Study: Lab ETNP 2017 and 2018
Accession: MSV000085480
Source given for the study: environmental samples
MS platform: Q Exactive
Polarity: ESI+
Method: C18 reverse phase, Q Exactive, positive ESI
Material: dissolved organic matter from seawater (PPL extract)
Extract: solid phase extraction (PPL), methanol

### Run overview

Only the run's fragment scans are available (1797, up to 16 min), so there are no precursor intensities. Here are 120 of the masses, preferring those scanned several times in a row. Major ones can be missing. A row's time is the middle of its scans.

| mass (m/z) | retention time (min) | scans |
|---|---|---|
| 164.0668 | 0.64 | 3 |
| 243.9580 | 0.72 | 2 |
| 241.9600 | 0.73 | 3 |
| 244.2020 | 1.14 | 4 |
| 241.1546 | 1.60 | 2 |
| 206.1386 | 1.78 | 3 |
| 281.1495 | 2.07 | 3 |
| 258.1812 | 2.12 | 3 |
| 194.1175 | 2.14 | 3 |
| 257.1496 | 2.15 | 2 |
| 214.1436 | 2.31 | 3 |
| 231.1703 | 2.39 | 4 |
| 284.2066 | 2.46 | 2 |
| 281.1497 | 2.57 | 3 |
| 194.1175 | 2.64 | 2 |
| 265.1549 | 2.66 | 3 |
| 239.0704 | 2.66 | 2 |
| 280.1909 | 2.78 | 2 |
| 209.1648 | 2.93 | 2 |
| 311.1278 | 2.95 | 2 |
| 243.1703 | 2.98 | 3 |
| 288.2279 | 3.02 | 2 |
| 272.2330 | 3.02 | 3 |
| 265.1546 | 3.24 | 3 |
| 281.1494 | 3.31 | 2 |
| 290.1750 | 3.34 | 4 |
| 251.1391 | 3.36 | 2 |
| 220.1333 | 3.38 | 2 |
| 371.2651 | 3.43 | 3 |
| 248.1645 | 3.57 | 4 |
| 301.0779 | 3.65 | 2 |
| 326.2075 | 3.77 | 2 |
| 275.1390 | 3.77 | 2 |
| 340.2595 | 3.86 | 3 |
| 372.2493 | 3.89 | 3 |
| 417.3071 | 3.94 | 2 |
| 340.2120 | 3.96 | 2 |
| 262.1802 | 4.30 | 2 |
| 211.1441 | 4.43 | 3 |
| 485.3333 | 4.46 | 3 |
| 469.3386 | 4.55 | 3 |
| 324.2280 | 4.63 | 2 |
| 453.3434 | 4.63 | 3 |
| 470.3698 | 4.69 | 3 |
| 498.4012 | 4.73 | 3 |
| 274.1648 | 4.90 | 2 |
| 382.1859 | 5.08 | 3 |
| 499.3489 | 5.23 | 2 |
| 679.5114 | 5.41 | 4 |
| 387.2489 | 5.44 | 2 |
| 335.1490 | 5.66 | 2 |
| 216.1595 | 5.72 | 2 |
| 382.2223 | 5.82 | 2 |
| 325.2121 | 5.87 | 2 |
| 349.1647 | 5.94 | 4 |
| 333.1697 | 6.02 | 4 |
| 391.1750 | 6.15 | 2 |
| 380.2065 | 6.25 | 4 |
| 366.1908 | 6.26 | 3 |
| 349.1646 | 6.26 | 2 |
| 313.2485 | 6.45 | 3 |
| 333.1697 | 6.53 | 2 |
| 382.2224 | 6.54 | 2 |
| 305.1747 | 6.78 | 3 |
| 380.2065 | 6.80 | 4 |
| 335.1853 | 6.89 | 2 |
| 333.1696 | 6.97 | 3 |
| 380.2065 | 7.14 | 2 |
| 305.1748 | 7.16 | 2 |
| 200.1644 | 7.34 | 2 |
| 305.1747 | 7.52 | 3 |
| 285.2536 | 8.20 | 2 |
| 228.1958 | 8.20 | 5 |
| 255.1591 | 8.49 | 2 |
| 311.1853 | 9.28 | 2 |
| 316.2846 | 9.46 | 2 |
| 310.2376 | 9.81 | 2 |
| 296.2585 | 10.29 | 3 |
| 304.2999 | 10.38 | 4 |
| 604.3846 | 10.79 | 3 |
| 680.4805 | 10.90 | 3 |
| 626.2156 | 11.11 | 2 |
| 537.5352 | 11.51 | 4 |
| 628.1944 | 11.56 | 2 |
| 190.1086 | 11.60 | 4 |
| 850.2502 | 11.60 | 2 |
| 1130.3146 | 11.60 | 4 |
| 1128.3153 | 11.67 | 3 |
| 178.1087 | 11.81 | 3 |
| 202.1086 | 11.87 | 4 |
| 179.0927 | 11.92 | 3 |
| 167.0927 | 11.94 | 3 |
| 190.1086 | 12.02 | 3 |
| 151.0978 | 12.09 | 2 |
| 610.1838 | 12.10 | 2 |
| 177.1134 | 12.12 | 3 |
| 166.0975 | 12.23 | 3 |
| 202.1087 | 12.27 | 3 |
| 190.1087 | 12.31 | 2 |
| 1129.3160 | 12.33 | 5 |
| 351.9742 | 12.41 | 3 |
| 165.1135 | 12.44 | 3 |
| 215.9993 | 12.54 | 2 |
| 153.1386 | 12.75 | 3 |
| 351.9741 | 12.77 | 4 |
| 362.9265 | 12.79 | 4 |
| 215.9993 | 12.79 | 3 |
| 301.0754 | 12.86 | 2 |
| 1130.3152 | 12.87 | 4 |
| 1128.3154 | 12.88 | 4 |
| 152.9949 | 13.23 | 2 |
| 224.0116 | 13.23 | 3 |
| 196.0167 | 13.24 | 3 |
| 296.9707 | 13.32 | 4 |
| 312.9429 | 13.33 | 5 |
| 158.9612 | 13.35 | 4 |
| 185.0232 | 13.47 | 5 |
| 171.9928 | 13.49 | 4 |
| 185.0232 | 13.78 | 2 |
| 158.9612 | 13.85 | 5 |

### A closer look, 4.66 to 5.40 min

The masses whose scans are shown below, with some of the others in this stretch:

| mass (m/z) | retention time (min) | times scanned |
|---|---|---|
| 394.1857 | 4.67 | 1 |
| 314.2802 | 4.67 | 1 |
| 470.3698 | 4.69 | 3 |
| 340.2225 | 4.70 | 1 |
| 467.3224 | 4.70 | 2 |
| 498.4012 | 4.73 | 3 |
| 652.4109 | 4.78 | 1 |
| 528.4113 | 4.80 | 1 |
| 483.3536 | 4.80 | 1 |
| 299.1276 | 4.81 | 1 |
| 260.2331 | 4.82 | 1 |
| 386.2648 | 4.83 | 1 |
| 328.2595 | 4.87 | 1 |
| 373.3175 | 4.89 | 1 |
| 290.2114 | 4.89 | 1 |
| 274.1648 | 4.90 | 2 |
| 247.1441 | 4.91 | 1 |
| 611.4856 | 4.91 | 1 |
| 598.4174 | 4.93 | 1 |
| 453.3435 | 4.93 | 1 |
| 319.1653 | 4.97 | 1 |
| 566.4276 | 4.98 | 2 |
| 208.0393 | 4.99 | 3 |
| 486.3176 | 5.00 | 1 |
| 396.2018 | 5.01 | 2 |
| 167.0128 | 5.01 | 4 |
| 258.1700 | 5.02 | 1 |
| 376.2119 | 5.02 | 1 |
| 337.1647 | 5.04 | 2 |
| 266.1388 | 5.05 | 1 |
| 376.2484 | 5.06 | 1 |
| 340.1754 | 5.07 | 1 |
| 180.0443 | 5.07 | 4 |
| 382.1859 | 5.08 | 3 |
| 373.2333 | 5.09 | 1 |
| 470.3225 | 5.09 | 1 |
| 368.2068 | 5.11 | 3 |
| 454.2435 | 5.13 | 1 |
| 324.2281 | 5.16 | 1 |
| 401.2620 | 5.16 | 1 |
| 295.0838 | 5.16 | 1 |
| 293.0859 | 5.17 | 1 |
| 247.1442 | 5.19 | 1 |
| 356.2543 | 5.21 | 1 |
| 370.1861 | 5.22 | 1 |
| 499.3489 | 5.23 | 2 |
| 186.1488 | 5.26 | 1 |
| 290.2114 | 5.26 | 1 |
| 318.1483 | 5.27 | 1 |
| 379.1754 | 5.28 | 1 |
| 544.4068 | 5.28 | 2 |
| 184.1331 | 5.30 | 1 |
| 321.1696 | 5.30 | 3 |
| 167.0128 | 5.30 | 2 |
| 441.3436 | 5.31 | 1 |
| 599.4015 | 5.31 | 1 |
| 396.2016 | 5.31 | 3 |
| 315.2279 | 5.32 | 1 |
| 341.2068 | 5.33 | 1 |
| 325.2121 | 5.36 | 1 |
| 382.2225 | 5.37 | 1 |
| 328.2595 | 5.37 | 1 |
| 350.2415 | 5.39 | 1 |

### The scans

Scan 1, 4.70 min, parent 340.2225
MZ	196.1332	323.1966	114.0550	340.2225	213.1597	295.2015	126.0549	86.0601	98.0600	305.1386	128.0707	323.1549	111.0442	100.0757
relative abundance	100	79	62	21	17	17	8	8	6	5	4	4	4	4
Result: Tentative composition C17H30N3O4+. Estimated probability 0.85.
Peak formulas, by exact mass:
  m/z 340.2225 C17H30N3O4+ (precursor)
  m/z 323.1966 C17H27N2O4+ (loss of NH3)
  m/z 295.2015 C16H27N2O3+ (loss of CH3NO)
  m/z 213.1597 C11H21N2O2+ (loss of C6H9NO2)
  m/z 196.1332 C11H18NO2+ (loss of C6H12N2O2)
  m/z 128.0707 C6H10NO2+
  m/z 126.0549 C6H8NO2+
  m/z 114.0550 C5H8NO2+
  m/z 111.0442 C6H7O2+
  m/z 100.0757 C5H10NO+
  m/z 98.0600 C5H8NO+
  m/z 86.0601 C4H8NO+

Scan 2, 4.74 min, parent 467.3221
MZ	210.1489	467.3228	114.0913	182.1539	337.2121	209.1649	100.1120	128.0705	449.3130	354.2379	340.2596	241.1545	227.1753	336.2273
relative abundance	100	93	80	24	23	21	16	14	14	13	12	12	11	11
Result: Ion C24H43N4O5+, likely [M+H]+ of C24H42N4O5; structure open. Estimated probability 0.82.
Peak formulas, by exact mass:
  m/z 467.3228 C24H43N4O5+ (precursor)
  m/z 449.3130 C24H41N4O4+ (loss of H2O)
  m/z 354.2379 C18H32N3O4+ (loss of C6H11NO)
  m/z 340.2596 C18H34N3O3+ (loss of C6H9NO2)
  m/z 337.2121 C18H29N2O4+ (loss of C6H14N2O)
  m/z 241.1545 C12H21N2O3+
  m/z 227.1753 C12H23N2O2+
  m/z 210.1489 C12H20NO2+
  m/z 209.1649 C12H21N2O+
  m/z 182.1539 C11H20NO+
  m/z 128.0705 C6H10NO2+
  m/z 114.0913 C6H12NO+
  m/z 100.1120 C6H14N+

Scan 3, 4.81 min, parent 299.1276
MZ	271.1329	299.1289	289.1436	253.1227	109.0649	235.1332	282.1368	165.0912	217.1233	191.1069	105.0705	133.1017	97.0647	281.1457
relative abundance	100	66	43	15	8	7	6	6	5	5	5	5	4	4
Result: The ion is C18H19O4+. Estimated probability 0.91.
Peak formulas, by exact mass:
  m/z 299.1289 C18H19O4+ (precursor)
  m/z 271.1329 C17H19O3+ (loss of CO)
  m/z 253.1227 C17H17O2+ (loss of CH2O2)
  m/z 217.1233 C14H17O2+ (loss of C4H2O2)
  m/z 191.1069 C12H15O2+ (loss of C6H4O2)
  m/z 165.0912 C10H13O2+ (loss of C8H6O2)
  m/z 133.1017 C10H13+ (loss of C8H6O4)
  m/z 109.0649 C7H9O+ (loss of C11H10O3)
  m/z 105.0705 C8H9+ (loss of C10H10O4)
  m/z 97.0647 C6H9O+

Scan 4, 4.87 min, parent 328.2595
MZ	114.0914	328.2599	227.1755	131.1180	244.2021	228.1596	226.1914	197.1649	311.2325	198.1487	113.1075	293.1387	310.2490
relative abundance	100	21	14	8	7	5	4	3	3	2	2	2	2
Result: The ion is C17H34N3O3+. Estimated probability 0.99.
Peak formulas, by exact mass:
  m/z 328.2599 C17H34N3O3+ (precursor)
  m/z 244.2021 C12H26N3O2+ (loss of C5H8O)
  m/z 228.1596 C12H22NO3+ (loss of C5H12N2)
  m/z 227.1755 C12H23N2O2+ (loss of C5H11NO)
  m/z 131.1180 C6H15N2O+ (loss of C11H19NO2)
  m/z 114.0914 C6H12NO+

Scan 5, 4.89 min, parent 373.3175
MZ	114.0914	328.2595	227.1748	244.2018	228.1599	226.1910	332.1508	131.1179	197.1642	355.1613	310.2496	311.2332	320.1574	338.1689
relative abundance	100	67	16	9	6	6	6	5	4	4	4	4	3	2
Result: Losses from the precursor: C2H7N to 328.2595. Small ions: 131.1179 C6H15N2O+, 114.0914 C6H12NO+. Ranked ion formulas (unconfirmed): C19H41N4O3+ 0.37.

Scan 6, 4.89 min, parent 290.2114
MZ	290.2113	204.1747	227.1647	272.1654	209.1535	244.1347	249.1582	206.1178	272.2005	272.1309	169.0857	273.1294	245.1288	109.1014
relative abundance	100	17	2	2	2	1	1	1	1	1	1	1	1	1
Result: The ion is C18H28NO2+. Estimated probability 0.99.
Peak formulas, by exact mass:
  m/z 290.2113 C18H28NO2+ (precursor)
  m/z 272.2005 C18H26NO+ (loss of H2O)
  m/z 209.1535 C13H21O2+ (loss of C5H7N)
  m/z 206.1178 C12H16NO2+ (loss of C6H12)
  m/z 204.1747 C14H22N+ (loss of C4H6O2)
  m/z 109.1014 C8H13+ (loss of C10H15NO2)

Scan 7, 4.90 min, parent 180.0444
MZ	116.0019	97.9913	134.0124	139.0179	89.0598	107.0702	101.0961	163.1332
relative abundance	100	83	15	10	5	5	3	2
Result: Probably not a sample metabolite as such: calcium adduct ion, CaC6H10N3O+. Estimated probability 0.90.

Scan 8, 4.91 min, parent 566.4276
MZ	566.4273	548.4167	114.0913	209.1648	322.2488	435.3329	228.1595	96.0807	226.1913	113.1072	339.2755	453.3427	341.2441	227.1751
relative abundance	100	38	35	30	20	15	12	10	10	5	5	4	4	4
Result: Tentative composition C30H56N5O5+. Estimated probability 0.87.
Peak formulas, by exact mass:
  m/z 566.4273 C30H56N5O5+ (precursor)
  m/z 548.4167 C30H54N5O4+ (loss of H2O)
  m/z 453.3427 C24H45N4O4+ (loss of C6H11NO)
  m/z 435.3329 C24H43N4O3+ (loss of C6H13NO2)
  m/z 341.2441 C18H33N2O4+
  m/z 339.2755 C18H35N4O2+
  m/z 322.2488 C18H32N3O2+
  m/z 228.1595 C12H22NO3+
  m/z 227.1751 C12H23N2O2+
  m/z 226.1913 C12H24N3O+
  m/z 209.1648 C12H21N2O+
  m/z 114.0913 C6H12NO+
  m/z 113.1072 C6H13N2+
  m/z 96.0807 C6H10N+

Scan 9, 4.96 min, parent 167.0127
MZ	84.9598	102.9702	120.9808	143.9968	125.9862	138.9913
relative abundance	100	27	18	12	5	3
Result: Likely inorganic or metal-containing ion. Estimated probability 0.80.

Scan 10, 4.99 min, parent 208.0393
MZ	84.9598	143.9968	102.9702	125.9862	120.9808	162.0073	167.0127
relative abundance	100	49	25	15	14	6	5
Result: Probably not a sample metabolite as such: calcium adduct ion, CaC7H10N3O2+. Estimated probability 0.80.

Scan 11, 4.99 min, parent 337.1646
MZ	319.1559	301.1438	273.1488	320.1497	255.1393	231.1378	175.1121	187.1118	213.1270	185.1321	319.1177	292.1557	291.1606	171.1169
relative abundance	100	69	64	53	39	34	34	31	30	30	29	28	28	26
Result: Losses from the precursor: 2 H2O to 301.1438, CH2O2 + H2O to 273.1488, C6H10O5 to 175.1121. Small ions: 171.1169 C13H15+.

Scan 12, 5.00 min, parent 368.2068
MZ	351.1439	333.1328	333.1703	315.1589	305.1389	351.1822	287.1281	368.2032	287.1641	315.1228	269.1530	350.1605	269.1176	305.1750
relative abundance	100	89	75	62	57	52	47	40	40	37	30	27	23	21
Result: Ion C19H30NO6+, likely [M+NH4]+ of C19H26O6; structure open. Estimated probability 0.95.
Peak formulas, by exact mass:
  m/z 368.2032 C19H30NO6+ (precursor)
  m/z 333.1703 C19H25O5+ (loss of H2O + NH3)
  m/z 315.1589 C19H23O4+ (loss of 2 H2O + NH3)
  m/z 305.1750 C18H25O4+ (loss of CH5NO2)
  m/z 305.1389 C17H21O5+
  m/z 287.1641 C18H23O3+
  m/z 287.1281 C17H19O4+
  m/z 269.1530 C18H21O2+
  m/z 269.1176 C17H17O3+

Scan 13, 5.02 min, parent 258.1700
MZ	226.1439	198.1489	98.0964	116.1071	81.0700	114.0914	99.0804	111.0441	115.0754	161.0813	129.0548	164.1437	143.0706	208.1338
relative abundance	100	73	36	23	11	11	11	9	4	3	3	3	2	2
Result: The ion is C13H24NO4+. Estimated probability 1.00. Likely class: Fatty Acyls.
Peak formulas, by exact mass:
  m/z 226.1439 C12H20NO3+ (loss of CH4O)
  m/z 198.1489 C11H20NO2+ (loss of C2H4O2)
  m/z 116.1071 C6H14NO+ (loss of C7H10O3)
  m/z 115.0754 C6H11O2+ (loss of C7H13NO2)
  m/z 114.0914 C6H12NO+ (loss of C7H12O3)
  m/z 111.0441 C6H7O2+ (loss of C7H17NO2)
  m/z 99.0804 C6H11O+ (loss of C7H13NO3)
  m/z 98.0964 C6H12N+ (loss of C7H12O4)
  m/z 81.0700 C6H9+ (loss of C7H15NO4)

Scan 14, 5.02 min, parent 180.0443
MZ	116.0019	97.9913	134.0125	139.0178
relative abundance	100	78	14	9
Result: Probably not a sample metabolite as such: calcium adduct ion, CaC6H10N3O+. Estimated probability 0.90.

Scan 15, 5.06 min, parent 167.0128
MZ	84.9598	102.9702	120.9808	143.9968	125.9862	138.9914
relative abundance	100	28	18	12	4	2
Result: Likely inorganic or metal-containing ion. Estimated probability 0.80.

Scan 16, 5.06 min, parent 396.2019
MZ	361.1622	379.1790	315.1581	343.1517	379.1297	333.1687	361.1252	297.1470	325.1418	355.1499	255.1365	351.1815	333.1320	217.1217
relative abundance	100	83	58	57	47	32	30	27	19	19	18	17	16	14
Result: The ion is C20H30NO7+. A better scan would help confirm this.

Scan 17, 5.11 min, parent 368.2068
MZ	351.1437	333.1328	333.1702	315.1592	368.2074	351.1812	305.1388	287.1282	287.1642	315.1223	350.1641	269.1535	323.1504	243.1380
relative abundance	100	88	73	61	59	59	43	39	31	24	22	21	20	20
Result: Ion C19H30NO6+, likely [M+NH4]+ of C19H26O6; structure open. Estimated probability 0.95.
Peak formulas, by exact mass:
  m/z 368.2074 C19H30NO6+ (precursor)
  m/z 351.1812 C19H27O6+ (loss of NH3)
  m/z 333.1702 C19H25O5+ (loss of H2O + NH3)
  m/z 315.1592 C19H23O4+ (loss of 2 H2O + NH3)
  m/z 305.1388 C17H21O5+
  m/z 287.1642 C18H23O3+
  m/z 287.1282 C17H19O4+
  m/z 269.1535 C18H21O2+
  m/z 243.1380 C16H19O2+

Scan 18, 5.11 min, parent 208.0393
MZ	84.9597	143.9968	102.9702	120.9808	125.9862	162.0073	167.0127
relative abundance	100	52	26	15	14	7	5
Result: Probably not a sample metabolite as such: calcium adduct ion, CaC7H10N3O2+. Estimated probability 0.80.

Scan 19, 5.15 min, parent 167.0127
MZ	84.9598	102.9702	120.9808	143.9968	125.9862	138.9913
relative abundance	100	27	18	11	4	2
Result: Likely inorganic or metal-containing ion. Estimated probability 0.80.

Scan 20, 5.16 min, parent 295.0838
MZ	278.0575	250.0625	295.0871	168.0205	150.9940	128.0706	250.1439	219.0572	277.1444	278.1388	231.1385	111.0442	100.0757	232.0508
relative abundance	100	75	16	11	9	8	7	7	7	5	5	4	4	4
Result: Losses from the precursor: NH3 to 278.0575, CH3NO to 250.0625. Small ions: 128.0706 C6H10NO2+. Ranked ion formulas (unconfirmed): C14H16ClN2O3+ 0.37; C13H16N2O4P+ 0.13; C10H16N4NaO3S+ 0.11.

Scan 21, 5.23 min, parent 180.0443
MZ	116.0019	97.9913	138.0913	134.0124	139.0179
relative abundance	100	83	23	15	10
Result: Probably not a sample metabolite as such: calcium adduct ion, CaC6H10N3O+. Estimated probability 0.90.

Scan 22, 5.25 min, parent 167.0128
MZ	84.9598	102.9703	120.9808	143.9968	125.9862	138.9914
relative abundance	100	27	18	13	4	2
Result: Likely inorganic or metal-containing ion. Estimated probability 0.80.

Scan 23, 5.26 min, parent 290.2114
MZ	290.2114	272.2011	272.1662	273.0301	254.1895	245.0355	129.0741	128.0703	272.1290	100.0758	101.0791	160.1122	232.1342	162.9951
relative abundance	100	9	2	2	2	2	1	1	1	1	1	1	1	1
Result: Ion C18H28NO2+, likely [M+H]+ of C18H27NO2; structure open. Estimated probability 0.72.
Peak formulas, by exact mass:
  m/z 290.2114 C18H28NO2+ (precursor)
  m/z 272.2011 C18H26NO+ (loss of H2O)
  m/z 254.1895 C18H24N+ (loss of 2 H2O)
  m/z 232.1342 C14H18NO2+ (loss of C4H10)
  m/z 160.1122 C11H14N+ (loss of C7H14O2)
  m/z 128.0703 C6H10NO2+ (loss of C12H18)
  m/z 100.0758 C5H10NO+ (loss of C13H18O)

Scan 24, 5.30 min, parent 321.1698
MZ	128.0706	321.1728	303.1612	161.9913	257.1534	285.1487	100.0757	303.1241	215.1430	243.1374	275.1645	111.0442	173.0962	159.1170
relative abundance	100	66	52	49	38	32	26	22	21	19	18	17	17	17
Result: Losses from the precursor: 2 H2O to 285.1487, CH2O2 to 275.1645, CH2O2 + H2O to 257.1534, C6H10O5 to 159.1170. Small ions: 159.1170 C12H15+, 128.0706 C6H10NO2+, 111.0442 C6H7O2+, 100.0757 C5H10NO+.

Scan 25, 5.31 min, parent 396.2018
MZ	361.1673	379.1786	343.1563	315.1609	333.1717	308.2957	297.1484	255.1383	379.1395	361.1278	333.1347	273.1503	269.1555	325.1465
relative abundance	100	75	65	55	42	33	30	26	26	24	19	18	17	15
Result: The ion is C20H30NO7+. A better scan would help confirm this.

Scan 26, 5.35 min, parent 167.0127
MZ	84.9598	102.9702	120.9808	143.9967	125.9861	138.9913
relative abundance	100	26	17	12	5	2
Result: Likely inorganic or metal-containing ion. Estimated probability 0.80.

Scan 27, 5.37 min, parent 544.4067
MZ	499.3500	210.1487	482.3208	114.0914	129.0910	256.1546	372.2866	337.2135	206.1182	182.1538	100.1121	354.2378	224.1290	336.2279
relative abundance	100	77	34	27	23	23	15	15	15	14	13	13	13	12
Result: Tentative composition C27H54N5O6+. This ion alone may not settle the call. Estimated probability 0.51.
Peak formulas, by exact mass:
  m/z 499.3500 C25H47N4O6+ (loss of C2H7N)
  m/z 372.2866 C19H38N3O4+ (loss of C8H16N2O2)
  m/z 354.2378 C18H32N3O4+ (loss of C9H22N2O2)
  m/z 256.1546 C13H22NO4+
  m/z 224.1290 C12H18NO3+
  m/z 210.1487 C12H20NO2+
  m/z 206.1182 C12H16NO2+
  m/z 182.1538 C11H20NO+
  m/z 129.0910 C7H13O2+
  m/z 114.0914 C6H12NO+
  m/z 100.1121 C6H14N+

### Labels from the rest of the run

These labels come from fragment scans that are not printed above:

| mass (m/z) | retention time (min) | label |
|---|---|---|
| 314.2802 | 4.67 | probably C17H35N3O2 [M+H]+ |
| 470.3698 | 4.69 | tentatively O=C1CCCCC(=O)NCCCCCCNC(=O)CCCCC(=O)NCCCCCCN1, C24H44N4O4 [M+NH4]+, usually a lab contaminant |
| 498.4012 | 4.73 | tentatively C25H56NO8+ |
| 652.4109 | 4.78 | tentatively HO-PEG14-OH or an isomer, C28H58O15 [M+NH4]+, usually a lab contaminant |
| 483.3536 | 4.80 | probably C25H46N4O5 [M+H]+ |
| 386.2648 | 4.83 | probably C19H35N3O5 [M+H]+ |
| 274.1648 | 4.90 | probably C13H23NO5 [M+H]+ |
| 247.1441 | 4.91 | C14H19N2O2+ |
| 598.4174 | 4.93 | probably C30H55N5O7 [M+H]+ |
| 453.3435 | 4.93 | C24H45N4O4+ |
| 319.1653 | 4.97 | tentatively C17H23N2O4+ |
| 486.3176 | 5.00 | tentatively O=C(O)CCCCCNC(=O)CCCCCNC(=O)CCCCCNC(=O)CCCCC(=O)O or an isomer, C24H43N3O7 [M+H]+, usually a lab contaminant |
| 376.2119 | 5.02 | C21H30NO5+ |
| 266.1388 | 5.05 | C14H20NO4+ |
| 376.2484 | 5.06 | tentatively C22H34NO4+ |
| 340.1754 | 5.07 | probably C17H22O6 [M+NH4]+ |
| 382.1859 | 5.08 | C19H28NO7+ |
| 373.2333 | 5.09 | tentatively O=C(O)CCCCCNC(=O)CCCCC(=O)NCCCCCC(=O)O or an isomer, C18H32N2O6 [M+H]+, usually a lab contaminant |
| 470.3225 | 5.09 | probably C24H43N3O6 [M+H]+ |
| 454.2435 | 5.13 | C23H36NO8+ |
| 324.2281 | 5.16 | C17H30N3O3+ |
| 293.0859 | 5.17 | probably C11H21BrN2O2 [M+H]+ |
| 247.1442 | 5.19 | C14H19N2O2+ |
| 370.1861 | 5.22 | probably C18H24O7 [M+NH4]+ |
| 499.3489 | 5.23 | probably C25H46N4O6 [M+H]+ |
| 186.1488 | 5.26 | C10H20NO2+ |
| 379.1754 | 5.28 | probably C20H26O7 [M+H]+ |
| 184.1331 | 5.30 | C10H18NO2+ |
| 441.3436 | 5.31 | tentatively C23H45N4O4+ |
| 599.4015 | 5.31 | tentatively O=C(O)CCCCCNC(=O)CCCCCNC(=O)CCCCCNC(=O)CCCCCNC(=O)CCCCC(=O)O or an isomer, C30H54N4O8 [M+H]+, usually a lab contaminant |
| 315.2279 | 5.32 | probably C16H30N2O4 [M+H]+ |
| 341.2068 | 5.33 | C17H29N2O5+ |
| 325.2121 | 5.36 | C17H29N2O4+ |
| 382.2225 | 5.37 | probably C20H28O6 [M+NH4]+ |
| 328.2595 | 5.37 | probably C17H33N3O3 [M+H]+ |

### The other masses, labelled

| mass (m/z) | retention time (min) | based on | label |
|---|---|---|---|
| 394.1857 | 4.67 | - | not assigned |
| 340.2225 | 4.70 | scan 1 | tentatively C17H30N3O4+ |
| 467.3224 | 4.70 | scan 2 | probably C24H42N4O5 [M+H]+ |
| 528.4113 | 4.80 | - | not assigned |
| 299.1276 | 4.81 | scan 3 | C18H19O4+ |
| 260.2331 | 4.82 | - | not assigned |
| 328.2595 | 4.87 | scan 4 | C17H34N3O3+ |
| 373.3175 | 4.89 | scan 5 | not assigned |
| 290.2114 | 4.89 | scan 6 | C18H28NO2+ |
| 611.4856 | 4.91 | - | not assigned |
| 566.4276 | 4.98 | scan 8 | tentatively C30H56N5O5+ |
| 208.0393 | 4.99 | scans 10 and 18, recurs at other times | probably a calcium adduct ion (perhaps background, or a peak's tail) |
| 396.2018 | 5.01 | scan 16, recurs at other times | probably C20H30NO7+ (perhaps background, or a peak's tail) |
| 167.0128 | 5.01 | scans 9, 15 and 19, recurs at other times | probably an inorganic or metal-containing ion (perhaps background, or a peak's tail) |
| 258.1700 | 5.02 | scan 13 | C13H24NO4+ |
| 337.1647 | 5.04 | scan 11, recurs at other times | not assigned (perhaps background, or a peak's tail) |
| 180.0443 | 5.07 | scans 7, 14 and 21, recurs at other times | probably a calcium adduct ion (perhaps background, or a peak's tail) |
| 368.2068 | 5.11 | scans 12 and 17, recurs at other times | probably C19H26O6 [M+NH4]+ (perhaps background, or a peak's tail) |
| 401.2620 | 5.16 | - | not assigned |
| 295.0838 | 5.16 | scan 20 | not assigned |
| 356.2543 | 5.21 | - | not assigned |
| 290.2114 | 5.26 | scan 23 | probably C18H27NO2 [M+H]+ |
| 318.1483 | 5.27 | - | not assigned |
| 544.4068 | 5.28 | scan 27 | tentatively C27H54N5O6+ |
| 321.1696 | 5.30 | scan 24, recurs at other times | not assigned (perhaps background, or a peak's tail) |
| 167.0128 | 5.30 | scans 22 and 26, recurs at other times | probably an inorganic or metal-containing ion (perhaps background, or a peak's tail) |
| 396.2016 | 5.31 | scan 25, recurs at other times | probably C20H30NO7+ (perhaps background, or a peak's tail) |
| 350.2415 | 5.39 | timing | probably [M+Na]+ of the molecule that gives 328.2595 (C17H33N3O3) |

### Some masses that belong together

- At 5.37 min, 2 masses probably come from one molecule, C17H33N3O3: 328.2595 [M+H]+ and 350.2415 [M+Na]+.